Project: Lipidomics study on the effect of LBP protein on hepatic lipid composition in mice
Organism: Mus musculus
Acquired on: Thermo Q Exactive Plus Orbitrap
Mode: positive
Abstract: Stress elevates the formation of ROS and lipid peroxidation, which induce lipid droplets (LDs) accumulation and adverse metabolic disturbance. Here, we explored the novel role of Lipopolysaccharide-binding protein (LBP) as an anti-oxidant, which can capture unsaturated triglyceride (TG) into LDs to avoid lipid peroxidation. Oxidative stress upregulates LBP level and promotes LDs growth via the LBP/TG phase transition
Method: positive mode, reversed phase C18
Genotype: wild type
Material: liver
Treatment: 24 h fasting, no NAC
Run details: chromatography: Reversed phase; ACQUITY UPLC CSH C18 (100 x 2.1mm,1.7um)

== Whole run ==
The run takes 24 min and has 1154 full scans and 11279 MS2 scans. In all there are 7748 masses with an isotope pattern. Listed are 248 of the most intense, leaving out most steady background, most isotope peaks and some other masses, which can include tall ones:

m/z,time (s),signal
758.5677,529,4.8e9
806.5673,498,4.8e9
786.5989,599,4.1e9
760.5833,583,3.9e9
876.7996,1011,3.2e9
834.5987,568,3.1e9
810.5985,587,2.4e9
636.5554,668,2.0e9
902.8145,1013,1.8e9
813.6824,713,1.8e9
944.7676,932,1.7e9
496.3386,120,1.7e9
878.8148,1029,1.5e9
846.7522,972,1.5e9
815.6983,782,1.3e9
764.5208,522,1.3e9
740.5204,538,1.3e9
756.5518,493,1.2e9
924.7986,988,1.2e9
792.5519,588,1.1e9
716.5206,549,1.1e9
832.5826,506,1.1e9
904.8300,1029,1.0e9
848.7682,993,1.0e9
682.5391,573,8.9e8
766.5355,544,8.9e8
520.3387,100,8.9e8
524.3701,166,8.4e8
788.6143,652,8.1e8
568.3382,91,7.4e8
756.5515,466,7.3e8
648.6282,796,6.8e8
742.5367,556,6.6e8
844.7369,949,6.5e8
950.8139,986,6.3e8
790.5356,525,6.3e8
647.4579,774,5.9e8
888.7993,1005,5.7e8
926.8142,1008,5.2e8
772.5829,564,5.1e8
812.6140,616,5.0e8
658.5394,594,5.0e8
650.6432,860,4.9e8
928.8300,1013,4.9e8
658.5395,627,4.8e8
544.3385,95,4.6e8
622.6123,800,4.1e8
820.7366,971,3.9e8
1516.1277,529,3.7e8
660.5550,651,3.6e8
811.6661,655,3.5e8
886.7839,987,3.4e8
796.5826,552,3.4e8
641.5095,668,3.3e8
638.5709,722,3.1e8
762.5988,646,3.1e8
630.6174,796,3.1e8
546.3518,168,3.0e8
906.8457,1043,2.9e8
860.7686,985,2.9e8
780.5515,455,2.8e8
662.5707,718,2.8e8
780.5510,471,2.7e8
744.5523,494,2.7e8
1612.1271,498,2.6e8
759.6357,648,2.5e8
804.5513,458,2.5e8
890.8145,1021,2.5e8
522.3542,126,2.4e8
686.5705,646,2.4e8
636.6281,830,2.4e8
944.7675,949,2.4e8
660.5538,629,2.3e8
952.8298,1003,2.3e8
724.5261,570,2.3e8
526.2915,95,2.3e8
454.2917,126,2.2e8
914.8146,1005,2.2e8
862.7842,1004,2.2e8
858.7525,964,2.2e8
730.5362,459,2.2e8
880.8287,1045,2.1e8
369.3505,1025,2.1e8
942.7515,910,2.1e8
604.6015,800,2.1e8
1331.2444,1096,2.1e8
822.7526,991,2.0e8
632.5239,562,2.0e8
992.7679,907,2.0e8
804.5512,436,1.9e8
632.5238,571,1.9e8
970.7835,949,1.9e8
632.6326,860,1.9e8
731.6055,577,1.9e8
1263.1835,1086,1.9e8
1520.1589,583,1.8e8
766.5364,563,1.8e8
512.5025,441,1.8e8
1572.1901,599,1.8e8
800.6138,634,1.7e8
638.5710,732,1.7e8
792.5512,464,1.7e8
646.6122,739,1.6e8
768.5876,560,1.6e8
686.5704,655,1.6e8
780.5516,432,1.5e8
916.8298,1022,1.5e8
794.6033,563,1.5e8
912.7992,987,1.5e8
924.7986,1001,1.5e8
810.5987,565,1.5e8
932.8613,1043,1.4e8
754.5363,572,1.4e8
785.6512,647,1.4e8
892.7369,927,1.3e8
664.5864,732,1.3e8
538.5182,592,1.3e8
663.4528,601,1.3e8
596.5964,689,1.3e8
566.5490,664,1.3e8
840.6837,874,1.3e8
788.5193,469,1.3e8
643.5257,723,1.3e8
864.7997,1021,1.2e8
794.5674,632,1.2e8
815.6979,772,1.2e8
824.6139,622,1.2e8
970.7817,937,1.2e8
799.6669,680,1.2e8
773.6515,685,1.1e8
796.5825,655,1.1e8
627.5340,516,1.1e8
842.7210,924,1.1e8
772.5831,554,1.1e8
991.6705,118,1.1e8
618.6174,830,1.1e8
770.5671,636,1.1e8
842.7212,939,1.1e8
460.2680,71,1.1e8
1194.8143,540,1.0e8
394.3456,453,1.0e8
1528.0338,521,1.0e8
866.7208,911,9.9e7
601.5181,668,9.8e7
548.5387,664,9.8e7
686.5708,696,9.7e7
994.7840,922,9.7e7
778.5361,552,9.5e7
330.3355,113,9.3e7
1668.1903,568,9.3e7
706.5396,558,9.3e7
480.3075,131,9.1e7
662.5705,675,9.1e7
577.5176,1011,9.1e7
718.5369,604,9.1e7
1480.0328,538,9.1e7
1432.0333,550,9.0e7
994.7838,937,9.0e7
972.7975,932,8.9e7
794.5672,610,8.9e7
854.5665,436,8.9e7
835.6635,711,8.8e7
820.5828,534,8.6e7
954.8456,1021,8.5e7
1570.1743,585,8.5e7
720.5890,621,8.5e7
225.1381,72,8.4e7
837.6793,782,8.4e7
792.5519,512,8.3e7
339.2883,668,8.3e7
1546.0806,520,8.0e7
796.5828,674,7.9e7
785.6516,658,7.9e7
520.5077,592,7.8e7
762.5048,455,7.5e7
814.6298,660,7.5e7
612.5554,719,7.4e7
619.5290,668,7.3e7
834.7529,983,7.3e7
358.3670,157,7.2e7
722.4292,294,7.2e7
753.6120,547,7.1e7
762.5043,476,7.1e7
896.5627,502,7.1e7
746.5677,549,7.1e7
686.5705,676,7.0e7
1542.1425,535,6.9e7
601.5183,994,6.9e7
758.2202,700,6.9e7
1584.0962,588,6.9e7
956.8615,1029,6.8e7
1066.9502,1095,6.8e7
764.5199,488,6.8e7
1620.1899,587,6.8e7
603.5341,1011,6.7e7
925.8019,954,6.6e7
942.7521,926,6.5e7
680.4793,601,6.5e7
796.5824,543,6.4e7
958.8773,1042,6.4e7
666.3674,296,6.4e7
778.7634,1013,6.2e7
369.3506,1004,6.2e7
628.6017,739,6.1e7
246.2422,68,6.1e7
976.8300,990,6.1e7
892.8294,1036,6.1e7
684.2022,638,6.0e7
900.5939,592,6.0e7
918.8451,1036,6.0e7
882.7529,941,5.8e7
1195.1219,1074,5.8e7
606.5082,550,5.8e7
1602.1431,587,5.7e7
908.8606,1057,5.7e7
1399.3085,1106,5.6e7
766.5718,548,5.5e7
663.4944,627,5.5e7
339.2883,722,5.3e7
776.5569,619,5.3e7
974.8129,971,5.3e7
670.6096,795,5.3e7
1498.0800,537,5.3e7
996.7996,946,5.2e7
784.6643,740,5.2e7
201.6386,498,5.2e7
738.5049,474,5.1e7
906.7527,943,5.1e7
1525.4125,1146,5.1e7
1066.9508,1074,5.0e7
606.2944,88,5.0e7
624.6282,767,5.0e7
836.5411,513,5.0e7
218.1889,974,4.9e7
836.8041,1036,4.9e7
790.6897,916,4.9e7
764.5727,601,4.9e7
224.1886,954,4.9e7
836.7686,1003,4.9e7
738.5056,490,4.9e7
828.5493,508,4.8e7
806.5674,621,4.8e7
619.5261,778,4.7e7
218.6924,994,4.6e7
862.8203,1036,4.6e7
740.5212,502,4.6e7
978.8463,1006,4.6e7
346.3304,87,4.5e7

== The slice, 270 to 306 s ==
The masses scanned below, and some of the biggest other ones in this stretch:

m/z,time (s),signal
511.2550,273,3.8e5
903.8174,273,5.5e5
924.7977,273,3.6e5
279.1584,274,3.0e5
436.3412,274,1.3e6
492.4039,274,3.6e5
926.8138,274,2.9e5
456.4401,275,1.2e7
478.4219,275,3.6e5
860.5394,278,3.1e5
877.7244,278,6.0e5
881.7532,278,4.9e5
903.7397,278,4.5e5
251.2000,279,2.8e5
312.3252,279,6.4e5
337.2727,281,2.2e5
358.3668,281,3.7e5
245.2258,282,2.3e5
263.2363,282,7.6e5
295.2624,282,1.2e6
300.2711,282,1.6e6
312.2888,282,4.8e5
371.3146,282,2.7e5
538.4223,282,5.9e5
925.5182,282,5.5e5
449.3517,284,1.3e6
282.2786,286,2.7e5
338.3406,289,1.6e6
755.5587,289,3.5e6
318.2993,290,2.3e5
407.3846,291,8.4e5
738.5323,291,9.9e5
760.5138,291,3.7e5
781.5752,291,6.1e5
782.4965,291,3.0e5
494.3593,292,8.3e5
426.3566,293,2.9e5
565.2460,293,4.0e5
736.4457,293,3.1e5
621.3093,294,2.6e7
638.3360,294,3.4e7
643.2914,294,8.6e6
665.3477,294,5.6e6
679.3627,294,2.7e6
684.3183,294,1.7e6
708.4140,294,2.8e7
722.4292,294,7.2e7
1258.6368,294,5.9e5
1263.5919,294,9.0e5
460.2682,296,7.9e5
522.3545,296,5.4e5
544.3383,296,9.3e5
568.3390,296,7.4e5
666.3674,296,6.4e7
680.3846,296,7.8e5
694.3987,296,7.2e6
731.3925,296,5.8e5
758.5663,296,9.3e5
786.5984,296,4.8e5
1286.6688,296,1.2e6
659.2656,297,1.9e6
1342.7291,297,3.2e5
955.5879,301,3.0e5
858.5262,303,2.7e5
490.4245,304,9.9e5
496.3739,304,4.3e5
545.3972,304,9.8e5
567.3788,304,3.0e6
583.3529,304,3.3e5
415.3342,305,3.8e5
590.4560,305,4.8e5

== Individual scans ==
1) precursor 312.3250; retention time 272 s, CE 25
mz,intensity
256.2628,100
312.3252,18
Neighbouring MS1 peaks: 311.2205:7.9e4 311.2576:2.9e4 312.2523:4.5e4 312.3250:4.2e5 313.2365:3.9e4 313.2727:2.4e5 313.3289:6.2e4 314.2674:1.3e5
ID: Composition C20H42NO+; not identified further. Estimated probability 0.98.
Assigned peaks:
312.3252 C20H42NO+ precursor
256.2628 C16H34NO+

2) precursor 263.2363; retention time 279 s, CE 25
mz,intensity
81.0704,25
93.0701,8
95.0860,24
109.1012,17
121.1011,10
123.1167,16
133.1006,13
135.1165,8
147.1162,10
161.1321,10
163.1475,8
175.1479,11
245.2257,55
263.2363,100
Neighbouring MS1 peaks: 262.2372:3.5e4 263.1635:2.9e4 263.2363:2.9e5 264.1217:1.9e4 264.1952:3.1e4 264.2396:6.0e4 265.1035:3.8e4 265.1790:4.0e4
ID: Composition C18H31O+; not identified further. Estimated probability 1.00. Class: Fatty Acyls. Possibly formed in the source.
Assigned peaks:
263.2363 C18H31O+ precursor
245.2257 C18H29+
175.1479 C13H19+
163.1475 C12H19+
161.1321 C12H17+
147.1162 C11H15+
135.1165 C10H15+
133.1006 C10H13+
123.1167 C9H15+
121.1011 C9H13+
109.1012 C8H13+
95.0860 C7H11+
93.0701 C7H9+
81.0704 C6H9+

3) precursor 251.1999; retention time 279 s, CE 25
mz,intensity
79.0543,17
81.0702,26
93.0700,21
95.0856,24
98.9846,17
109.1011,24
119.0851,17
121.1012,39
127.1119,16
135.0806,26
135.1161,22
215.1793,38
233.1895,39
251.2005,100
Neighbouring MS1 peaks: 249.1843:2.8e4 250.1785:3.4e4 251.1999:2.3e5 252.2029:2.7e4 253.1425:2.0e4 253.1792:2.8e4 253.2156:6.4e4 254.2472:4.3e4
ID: Composition C16H27O2+; not identified further. Estimated probability 1.00.
Assigned peaks:
251.2005 C16H27O2+ precursor
233.1895 C16H25O+
215.1793 C16H23+
135.1161 C10H15+
135.0806 C9H11O+
127.1119 C8H15O+
121.1012 C9H13+
119.0851 C9H11+
109.1011 C8H13+
95.0856 C7H11+
93.0700 C7H9+
81.0702 C6H9+
79.0543 C6H7+

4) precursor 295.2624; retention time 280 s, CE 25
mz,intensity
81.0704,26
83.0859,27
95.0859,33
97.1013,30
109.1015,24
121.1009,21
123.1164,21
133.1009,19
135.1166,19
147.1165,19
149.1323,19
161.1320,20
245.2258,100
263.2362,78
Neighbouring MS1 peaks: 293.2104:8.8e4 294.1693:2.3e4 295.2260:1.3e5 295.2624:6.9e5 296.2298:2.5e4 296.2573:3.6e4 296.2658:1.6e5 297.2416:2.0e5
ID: Composition C19H35O2+; not identified further. Estimated probability 1.00. Class: Fatty Acyls.
Assigned peaks:
263.2362 C18H31O+
245.2258 C18H29+
161.1320 C12H17+
149.1323 C11H17+
147.1165 C11H15+
135.1166 C10H15+
133.1009 C10H13+
123.1164 C9H15+
121.1009 C9H13+
109.1015 C8H13+
97.1013 C7H13+
95.0859 C7H11+
83.0859 C6H11+
81.0704 C6H9+

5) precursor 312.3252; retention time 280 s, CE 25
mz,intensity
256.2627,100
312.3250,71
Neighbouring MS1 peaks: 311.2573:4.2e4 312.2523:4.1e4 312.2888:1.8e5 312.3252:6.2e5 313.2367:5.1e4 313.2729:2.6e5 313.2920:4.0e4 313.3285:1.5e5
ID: Composition C20H42NO+; not identified further. Estimated probability 0.98.
Candidates for C20H41NO [M+H]+, with the chance of each:
N-tert-butylhexadecanamide, CCCCCCCCCCCCCCCC(=O)NC(C)(C)C 0.16
N-butylhexadecanamide, CCCCCCCCCCCCCCCC(=O)NCCCC 0.11
Palmitamide, N-isobutyl-, CCCCCCCCCCCCCCCC(=O)NCC(C)C 0.07
something else 0.66
Assigned peaks:
312.3250 C20H42NO+ precursor
256.2627 C16H34NO+

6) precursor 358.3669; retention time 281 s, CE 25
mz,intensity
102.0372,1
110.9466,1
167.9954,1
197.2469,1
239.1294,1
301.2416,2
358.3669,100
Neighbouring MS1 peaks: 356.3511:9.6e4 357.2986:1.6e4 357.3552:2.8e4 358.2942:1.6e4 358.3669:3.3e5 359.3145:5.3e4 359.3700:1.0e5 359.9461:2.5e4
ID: Best ion formula, uncertain: C22H48NO2+.

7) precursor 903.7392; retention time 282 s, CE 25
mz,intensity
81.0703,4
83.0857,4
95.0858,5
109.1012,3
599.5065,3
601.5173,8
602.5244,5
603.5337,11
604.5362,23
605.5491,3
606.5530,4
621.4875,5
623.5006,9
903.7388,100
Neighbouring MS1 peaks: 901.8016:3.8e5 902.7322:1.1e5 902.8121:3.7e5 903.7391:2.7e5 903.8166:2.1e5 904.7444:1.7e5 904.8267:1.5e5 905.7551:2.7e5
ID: Composition C57H100NaO6+; not identified further. Estimated probability 0.93. Class: Glycerolipids.
Assigned peaks:
903.7388 C57H100NaO6+ precursor
623.5006 C39H68NaO4+
599.5065 C39H67O4+
109.1012 C8H13+
95.0858 C7H11+
83.0857 C6H11+
81.0703 C6H9+

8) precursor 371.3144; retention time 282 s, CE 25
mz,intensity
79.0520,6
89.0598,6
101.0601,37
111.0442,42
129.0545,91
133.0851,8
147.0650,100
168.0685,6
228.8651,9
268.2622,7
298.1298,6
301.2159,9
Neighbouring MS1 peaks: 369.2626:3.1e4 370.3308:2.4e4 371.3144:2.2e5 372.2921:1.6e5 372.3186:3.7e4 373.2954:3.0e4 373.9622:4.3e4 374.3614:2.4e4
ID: Likely formula C22H42O4 ([M+H]+, ion C22H43O4+). Estimated probability 0.96. Class: Fatty Acyls.
Assigned peaks:
147.0650 C6H11O4+
129.0545 C6H9O3+
111.0442 C6H7O2+
101.0601 C5H9O2+

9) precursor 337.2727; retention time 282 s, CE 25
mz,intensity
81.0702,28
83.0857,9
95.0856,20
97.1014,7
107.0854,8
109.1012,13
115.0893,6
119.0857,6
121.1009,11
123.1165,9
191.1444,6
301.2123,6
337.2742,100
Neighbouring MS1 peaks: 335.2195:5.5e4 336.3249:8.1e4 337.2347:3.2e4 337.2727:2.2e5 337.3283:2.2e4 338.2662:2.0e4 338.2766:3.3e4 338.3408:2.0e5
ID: Composition C21H37O3+; not identified further. Estimated probability 1.00.
Assigned peaks:
337.2742 C21H37O3+ precursor
123.1165 C9H15+
121.1009 C9H13+
119.0857 C9H11+
109.1012 C8H13+
107.0854 C8H11+
97.1014 C7H13+
95.0856 C7H11+
83.0857 C6H11+
81.0702 C6H9+

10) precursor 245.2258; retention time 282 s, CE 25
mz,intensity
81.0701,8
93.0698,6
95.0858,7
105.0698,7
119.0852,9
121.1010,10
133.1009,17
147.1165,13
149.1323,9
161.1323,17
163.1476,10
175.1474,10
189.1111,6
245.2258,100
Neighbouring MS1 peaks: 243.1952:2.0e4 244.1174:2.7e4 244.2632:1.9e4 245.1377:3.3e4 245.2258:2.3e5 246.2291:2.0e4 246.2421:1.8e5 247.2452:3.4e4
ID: Appears at about the same time as scan 2, whose fragments include this mass, so it may be a piece broken off in the ion source. From this scan alone: Composition C18H29+; not identified further. Estimated probability 1.00.
Candidates for C18H30O [M+H-H2O]+, with the chance of each:
octadeca-7,9,12,15-tetraen-6-ol, CCC=CCC=CCC=CC=CC(O)CCCCC 0.26
octadeca-3,6,10,12-tetraen-9-ol, CCC=CCC=CCC(O)C=CC=CCCCCC 0.06
octadeca-4,6,9,12-tetraen-3-ol, CCCCCC=CCC=CCC=CC=CC(O)CC 0.04
something else 0.64
Assigned peaks:
245.2258 C18H29+ precursor
175.1474 C13H19+
163.1476 C12H19+
161.1323 C12H17+
149.1323 C11H17+
147.1165 C11H15+
133.1009 C10H13+
121.1010 C9H13+
119.0852 C9H11+
105.0698 C8H9+
95.0858 C7H11+
93.0698 C7H9+
81.0701 C6H9+

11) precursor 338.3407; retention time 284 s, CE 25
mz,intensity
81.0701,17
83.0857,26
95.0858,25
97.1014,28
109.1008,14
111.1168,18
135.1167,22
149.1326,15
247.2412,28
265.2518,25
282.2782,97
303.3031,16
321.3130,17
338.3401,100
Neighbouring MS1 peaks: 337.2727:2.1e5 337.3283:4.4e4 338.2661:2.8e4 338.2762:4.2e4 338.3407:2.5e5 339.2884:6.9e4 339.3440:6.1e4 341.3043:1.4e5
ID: Neutral losses: C4H8 to 282.2782. By mass alone: 135.1167 C10H15+, 111.1168 C8H15+, 109.1008 C8H13+, 97.1014 C7H13+, 95.0858 C7H11+, 83.0857 C6H11+, 81.0701 C6H9+.

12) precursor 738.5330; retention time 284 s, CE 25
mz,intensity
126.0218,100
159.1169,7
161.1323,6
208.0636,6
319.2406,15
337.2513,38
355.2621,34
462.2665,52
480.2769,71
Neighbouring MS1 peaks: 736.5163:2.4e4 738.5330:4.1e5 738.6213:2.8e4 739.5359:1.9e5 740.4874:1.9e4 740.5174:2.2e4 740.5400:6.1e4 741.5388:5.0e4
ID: By mass alone: 161.1323 C12H17+, 159.1169 C12H15+.

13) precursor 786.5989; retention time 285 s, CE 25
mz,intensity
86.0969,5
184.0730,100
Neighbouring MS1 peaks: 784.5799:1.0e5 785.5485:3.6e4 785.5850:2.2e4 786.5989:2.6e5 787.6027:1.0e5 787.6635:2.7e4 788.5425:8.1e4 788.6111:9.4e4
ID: PC 36:2, C44H84NO8P, [M+H]+; phosphatidylcholine by its class-specific fragments. Sum composition; the individual chains are not resolved.
Assigned peaks:
184.0730 C5H15NO4P+
86.0969 C5H12N+

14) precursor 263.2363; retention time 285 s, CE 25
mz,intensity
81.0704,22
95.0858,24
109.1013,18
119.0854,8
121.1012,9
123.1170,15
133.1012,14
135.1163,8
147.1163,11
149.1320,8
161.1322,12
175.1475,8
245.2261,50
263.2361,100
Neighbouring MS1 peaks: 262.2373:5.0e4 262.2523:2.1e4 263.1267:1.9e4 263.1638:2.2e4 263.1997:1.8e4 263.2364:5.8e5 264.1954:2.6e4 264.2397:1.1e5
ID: Comes out with scan 4, which has this ion among its fragments, so it may be a piece formed before the scan. Going by this scan only: Composition C18H31O+; not identified further. Estimated probability 1.00. Class: Fatty Acyls. Possibly formed in the source.
Assigned peaks:
263.2361 C18H31O+ precursor
245.2261 C18H29+
175.1475 C13H19+
161.1322 C12H17+
149.1320 C11H17+
147.1163 C11H15+
135.1163 C10H15+
133.1012 C10H13+
123.1170 C9H15+
121.1012 C9H13+
119.0854 C9H11+
109.1013 C8H13+
95.0858 C7H11+
81.0704 C6H9+

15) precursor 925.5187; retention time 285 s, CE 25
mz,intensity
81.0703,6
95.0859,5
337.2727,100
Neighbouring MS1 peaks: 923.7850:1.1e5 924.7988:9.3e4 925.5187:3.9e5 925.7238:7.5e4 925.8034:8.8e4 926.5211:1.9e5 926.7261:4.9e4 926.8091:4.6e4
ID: [M+H]+ of C45H82O15P2; probably DLCL 36:4, CCCCCC=CC=CCCCCCCCCC(=O)OCC(O)COP(=O)(O)OCC(O)COP(=O)(O)OCC(O)COC(=O)CCCCCCCCC=CC=CCCCCC or a near isomer. Estimated probability 0.74. Class: Glycerophospholipids.
Candidates for C45H82O15P2 [M+H]+, with the chance of each:
DLCL 36:4, CCCCCC=CC=CCCCCCCCCC(=O)OCC(O)COP(=O)(O)OCC(O)COP(=O)(O)OCC(O)COC(=O)CCCCCCCCC=CC=CCCCCC 0.40
something else 0.60
Assigned peaks:
337.2727 C21H37O3+
95.0859 C7H11+
81.0703 C6H9+

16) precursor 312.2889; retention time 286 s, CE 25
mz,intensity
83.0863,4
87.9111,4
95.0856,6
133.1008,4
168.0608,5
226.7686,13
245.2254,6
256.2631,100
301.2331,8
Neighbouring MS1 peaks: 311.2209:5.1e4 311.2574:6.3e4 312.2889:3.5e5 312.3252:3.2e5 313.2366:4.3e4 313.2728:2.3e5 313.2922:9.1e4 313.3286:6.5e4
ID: Composition C19H38NO2+; not identified further. Estimated probability 0.99.
Assigned peaks:
256.2631 C16H34NO+
133.1008 C10H13+
95.0856 C7H11+
83.0863 C6H11+

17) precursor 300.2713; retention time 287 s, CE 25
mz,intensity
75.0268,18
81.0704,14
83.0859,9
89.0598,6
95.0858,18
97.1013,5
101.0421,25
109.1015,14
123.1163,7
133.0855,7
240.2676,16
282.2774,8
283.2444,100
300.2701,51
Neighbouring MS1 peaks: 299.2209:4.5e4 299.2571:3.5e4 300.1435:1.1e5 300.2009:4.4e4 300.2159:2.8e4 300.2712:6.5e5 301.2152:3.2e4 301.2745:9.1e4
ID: By mass alone: 97.1013 C7H13+, 95.0858 C7H11+, 89.0598 C4H9O2+, 83.0859 C6H11+, 81.0704 C6H9+.

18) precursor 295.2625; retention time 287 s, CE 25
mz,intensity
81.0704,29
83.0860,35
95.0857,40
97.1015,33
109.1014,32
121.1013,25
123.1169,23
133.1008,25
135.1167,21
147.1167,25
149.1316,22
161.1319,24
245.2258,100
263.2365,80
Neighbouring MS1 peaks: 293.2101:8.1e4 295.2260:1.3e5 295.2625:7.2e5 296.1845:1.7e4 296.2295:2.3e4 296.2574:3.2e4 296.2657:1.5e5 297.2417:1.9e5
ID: Composition C19H35O2+; not identified further. Estimated probability 1.00. Class: Fatty Acyls.
Assigned peaks:
263.2365 C18H31O+
245.2258 C18H29+
161.1319 C12H17+
147.1167 C11H15+
135.1167 C10H15+
133.1008 C10H13+
123.1169 C9H15+
121.1013 C9H13+
109.1014 C8H13+
97.1015 C7H13+
95.0857 C7H11+
83.0860 C6H11+
81.0704 C6H9+

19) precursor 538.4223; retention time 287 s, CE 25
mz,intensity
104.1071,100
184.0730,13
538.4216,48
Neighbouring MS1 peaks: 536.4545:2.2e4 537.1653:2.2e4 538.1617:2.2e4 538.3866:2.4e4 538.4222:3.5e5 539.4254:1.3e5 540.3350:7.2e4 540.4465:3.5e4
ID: Likely formula C28H60NO6P ([M+H]+, ion C28H61NO6P+). Estimated probability 0.97.
Assigned peaks:
538.4216 C28H61NO6P+ precursor
184.0730 C5H15NO4P+
104.1071 C5H14NO+

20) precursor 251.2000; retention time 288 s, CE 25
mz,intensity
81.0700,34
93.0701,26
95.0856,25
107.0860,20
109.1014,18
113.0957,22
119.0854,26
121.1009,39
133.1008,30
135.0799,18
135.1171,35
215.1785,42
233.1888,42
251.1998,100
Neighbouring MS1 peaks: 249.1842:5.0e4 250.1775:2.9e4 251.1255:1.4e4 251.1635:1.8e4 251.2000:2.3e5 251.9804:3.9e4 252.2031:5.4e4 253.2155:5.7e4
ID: Composition C16H27O2+; not identified further. Estimated probability 1.00.
Assigned peaks:
251.1998 C16H27O2+ precursor
135.1171 C10H15+
135.0799 C9H11O+
133.1008 C10H13+
121.1009 C9H13+
119.0854 C9H11+
113.0957 C7H13O+
109.1014 C8H13+
107.0860 C8H11+
95.0856 C7H11+
93.0701 C7H9+
81.0700 C6H9+

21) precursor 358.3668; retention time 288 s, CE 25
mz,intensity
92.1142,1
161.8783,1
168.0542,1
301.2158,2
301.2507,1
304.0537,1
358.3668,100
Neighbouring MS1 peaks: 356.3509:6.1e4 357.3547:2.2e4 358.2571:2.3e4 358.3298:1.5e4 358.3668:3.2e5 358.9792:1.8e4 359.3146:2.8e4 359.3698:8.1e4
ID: Best ion formula, uncertain: C22H48NO2+.

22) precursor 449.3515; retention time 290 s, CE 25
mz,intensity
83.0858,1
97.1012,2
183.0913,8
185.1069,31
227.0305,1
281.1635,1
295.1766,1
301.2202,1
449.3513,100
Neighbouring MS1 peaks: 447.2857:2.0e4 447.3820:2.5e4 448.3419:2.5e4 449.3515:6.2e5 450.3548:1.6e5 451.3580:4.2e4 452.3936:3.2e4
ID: Likely the lipid FA 18:1 amide of n-phenyl-1,4-benzenediamine (C30H44N2O, [M+H]+). Estimated probability 0.75.
Assigned peaks:
449.3513 C30H45N2O+ precursor
185.1069 C12H13N2+
183.0913 C12H11N2+
97.1012 C7H13+
83.0858 C6H11+

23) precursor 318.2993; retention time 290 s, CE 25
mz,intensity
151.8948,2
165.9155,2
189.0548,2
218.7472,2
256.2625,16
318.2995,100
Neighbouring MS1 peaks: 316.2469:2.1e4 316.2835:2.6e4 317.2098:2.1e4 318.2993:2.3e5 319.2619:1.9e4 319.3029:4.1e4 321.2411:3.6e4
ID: Best ion formula, uncertain: C18H40NO3+.

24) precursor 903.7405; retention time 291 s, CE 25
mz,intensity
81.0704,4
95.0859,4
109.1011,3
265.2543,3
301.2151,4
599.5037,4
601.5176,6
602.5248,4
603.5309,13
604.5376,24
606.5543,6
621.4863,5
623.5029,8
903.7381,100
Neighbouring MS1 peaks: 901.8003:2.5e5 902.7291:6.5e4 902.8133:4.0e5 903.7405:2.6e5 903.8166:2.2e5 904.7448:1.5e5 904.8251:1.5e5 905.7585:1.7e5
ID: Composition C57H100NaO6+; not identified further. Estimated probability 0.93. Class: Glycerolipids.
Assigned peaks:
903.7381 C57H100NaO6+ precursor
603.5309 C37H72NaO4+
301.2151 C18H30NaO2+
109.1011 C8H13+
95.0859 C7H11+
81.0704 C6H9+

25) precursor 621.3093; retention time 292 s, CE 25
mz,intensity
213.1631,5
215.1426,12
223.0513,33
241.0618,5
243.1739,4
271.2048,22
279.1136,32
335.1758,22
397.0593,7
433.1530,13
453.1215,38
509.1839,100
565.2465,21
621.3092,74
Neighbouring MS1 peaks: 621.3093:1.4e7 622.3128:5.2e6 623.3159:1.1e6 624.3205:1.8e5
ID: Likely formula C33H50O7P2 ([M+H]+, ion C33H51O7P2+). Estimated probability 0.96. Class: Benzene and substituted derivatives.
Assigned peaks:
621.3092 C33H51O7P2+ precursor
565.2465 C29H43O7P2+
509.1839 C25H35O7P2+
453.1215 C21H27O7P2+
433.1530 C19H31O7P2+
397.0593 C17H19O7P2+
335.1758 C12H33O6P2+
271.2048 C19H27O+
243.1739 C17H23O+
241.0618 C11H14O4P+
223.0513 C11H12O3P+
215.1426 C15H19O+
213.1631 C16H21+

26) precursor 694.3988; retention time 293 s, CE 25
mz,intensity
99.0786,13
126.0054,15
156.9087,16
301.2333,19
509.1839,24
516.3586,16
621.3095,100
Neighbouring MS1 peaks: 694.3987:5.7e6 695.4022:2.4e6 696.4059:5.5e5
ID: Ion C39H49FN9O2+; neutral C39H48FN9O2, RDBE 20; structure open.
Assigned peaks:
621.3095 C35H38FN8O2+
509.1839 C27H22FN8O2+
301.2333 C21H30F+

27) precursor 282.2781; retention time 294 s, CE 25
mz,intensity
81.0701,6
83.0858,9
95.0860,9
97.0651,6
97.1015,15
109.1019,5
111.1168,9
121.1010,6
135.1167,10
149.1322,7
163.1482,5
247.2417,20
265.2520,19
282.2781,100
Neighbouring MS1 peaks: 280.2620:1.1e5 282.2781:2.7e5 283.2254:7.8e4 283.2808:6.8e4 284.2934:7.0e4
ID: Composition C18H36NO+; not identified further. Estimated probability 1.00. Class: Fatty Acyls.
Assigned peaks:
282.2781 C18H36NO+ precursor
265.2520 C18H33O+
247.2417 C18H31+
149.1322 C11H17+
135.1167 C10H15+
121.1010 C9H13+
111.1168 C8H15+
109.1019 C8H13+
97.1015 C7H13+
97.0651 C6H9O+
95.0860 C7H11+
83.0858 C6H11+
81.0701 C6H9+

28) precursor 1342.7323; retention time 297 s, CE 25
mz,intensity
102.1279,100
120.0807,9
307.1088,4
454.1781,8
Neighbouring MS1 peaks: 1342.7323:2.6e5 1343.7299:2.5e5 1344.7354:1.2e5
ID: By mass alone: 120.0807 C8H10N+, 102.1279 C6H16N+.

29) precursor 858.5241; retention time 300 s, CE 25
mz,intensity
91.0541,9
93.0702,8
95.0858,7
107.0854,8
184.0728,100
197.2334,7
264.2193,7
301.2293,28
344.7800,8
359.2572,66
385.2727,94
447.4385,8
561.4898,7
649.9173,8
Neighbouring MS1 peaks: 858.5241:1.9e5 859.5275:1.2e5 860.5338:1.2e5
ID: Likely formula C48H76NO10P ([M+H]+, ion C48H77NO10P+). Estimated probability 0.93. Class: Glycerophospholipids.
Assigned peaks:
561.4898 C36H65O4+
359.2572 C23H35O3+
184.0728 C5H15NO4P+
107.0854 C8H11+
95.0858 C7H11+
93.0702 C7H9+
91.0541 C7H7+

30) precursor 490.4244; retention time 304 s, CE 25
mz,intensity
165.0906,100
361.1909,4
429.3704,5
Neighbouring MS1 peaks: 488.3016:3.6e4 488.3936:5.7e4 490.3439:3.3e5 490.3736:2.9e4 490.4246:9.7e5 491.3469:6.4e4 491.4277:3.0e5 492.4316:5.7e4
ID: Composition C31H56NO3+; not identified further. Estimated probability 0.96. Class: Prenol lipids.
Assigned peaks:
165.0906 C10H13O2+

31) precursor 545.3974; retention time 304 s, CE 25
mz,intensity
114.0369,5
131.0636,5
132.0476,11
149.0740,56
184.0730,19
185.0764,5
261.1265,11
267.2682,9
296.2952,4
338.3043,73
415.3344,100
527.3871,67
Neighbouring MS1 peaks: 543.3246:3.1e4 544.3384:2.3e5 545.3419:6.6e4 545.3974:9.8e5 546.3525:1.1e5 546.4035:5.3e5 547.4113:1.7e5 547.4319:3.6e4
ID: Likely formula C29H56N2O5S ([M+H]+, ion C29H57N2O5S+). Estimated probability 0.91. Class: Fatty Acyls.
Candidates for C29H56N2O5S [M+H]+, with the chance of each:
CCCCCCCCCCCCCCCCCC(=O)SCCNC(=O)CCNC(=O)C(O)C(C)(C)CO (in silico) 0.17
something else 0.83
Assigned peaks:
527.3871 C29H55N2O4S+
338.3043 C21H40NO2+
296.2952 C19H38NO+
267.2682 C18H35O+
261.1265 C11H21N2O3S+
149.0740 C5H13N2OS+
132.0476 C5H10NOS+
131.0636 C5H11N2S+
114.0369 C5H8NS+

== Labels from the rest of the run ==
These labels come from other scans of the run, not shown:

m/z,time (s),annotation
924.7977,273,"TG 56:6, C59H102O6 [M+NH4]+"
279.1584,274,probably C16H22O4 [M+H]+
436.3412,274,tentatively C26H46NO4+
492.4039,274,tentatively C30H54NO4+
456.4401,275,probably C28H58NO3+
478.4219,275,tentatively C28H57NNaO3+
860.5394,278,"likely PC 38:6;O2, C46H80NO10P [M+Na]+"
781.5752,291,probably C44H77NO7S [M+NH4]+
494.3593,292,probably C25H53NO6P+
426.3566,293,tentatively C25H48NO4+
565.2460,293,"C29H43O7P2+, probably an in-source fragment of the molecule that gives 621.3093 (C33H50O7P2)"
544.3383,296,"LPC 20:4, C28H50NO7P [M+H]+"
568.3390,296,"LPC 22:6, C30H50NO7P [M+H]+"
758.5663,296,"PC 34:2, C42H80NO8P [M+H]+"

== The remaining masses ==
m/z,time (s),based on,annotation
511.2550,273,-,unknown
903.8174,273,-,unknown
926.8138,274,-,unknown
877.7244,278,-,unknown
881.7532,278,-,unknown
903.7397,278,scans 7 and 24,C57H100NaO6+
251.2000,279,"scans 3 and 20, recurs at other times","C16H27O2+ (perhaps background, or a peak's tail)"
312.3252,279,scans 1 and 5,C20H42NO+
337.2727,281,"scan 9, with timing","C21H37O3+, probably an in-source fragment of the molecule that gives 925.5182 (likely DLCL 36:4 or an isomer)"
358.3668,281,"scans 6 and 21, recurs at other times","tentatively C22H48NO2+ (perhaps background, or a peak's tail)"
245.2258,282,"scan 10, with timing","C18H29+, probably an in-source fragment of the molecule that gives 295.2624 (C19H35O2+)"
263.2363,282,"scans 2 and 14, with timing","C18H31O+, probably an in-source fragment of the molecule that gives 295.2624 (C19H35O2+)"
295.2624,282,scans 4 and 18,C19H35O2+
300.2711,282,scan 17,unknown
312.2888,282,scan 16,C19H38NO2+
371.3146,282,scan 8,probably C22H42O4 [M+H]+
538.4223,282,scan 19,probably C28H60NO6P [M+H]+
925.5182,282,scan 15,"likely DLCL 36:4 or an isomer, C45H82O15P2 [M+H]+"
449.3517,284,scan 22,"likely FA 18:1 amide of n-phenyl-1,4-benzenediamine, C30H44N2O [M+H]+"
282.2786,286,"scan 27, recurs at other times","C18H36NO+ (perhaps background, or a peak's tail)"
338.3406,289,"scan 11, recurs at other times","unknown (perhaps background, or a peak's tail)"
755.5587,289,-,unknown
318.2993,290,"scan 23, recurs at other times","tentatively C18H40NO3+ (perhaps background, or a peak's tail)"
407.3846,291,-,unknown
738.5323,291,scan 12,unknown
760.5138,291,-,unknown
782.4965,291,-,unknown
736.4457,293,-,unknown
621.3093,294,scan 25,probably C33H50O7P2 [M+H]+
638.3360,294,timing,probably [M+NH4]+ of the molecule that gives 621.3093 (C33H50O7P2)
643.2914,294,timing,probably [M+Na]+ of the molecule that gives 621.3093 (C33H50O7P2)
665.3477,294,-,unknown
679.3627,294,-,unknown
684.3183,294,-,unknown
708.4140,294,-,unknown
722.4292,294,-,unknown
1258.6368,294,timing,probably [2M+NH4]+ of the molecule that gives 621.3093 (C33H50O7P2)
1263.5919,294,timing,probably [2M+Na]+ of the molecule that gives 621.3093 (C33H50O7P2)
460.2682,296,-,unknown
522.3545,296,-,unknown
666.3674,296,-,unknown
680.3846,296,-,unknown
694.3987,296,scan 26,C39H49FN9O2+
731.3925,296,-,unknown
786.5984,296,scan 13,"PC 36:2, C44H84NO8P [M+H]+"
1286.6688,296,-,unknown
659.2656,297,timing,probably [M+K]+ of the molecule that gives 621.3093 (C33H50O7P2)
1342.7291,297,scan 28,unknown
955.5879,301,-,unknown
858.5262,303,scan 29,probably C48H76NO10P [M+H]+
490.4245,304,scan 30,C31H56NO3+
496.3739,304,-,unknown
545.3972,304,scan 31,probably C29H56N2O5S [M+H]+
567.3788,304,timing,probably [M+Na]+ of the molecule that gives 545.3972 (C29H56N2O5S)
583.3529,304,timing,probably [M+K]+ of the molecule that gives 545.3972 (C29H56N2O5S)
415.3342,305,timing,probably an in-source fragment of the molecule that gives 545.3972 (C29H56N2O5S)
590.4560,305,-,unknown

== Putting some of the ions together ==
- At 282 s, 2 masses probably come from one molecule, likely DLCL 36:4 or an isomer (C45H82O15P2): 925.5182 [M+H]+ and 337.2727 fragment.
- At 294 s, 7 masses probably come from one molecule, C33H50O7P2: 621.3093 [M+H]+, 643.2914 [M+Na]+, 638.3360 [M+NH4]+, 659.2656 [M+K]+, 1263.5919 [2M+Na]+, 1258.6368 [2M+NH4]+ and 565.2460 fragment.
- At 304 s, 4 masses probably come from one molecule, C29H56N2O5S: 545.3972 [M+H]+, 567.3788 [M+Na]+, 583.3529 [M+K]+ and 415.3342 fragment.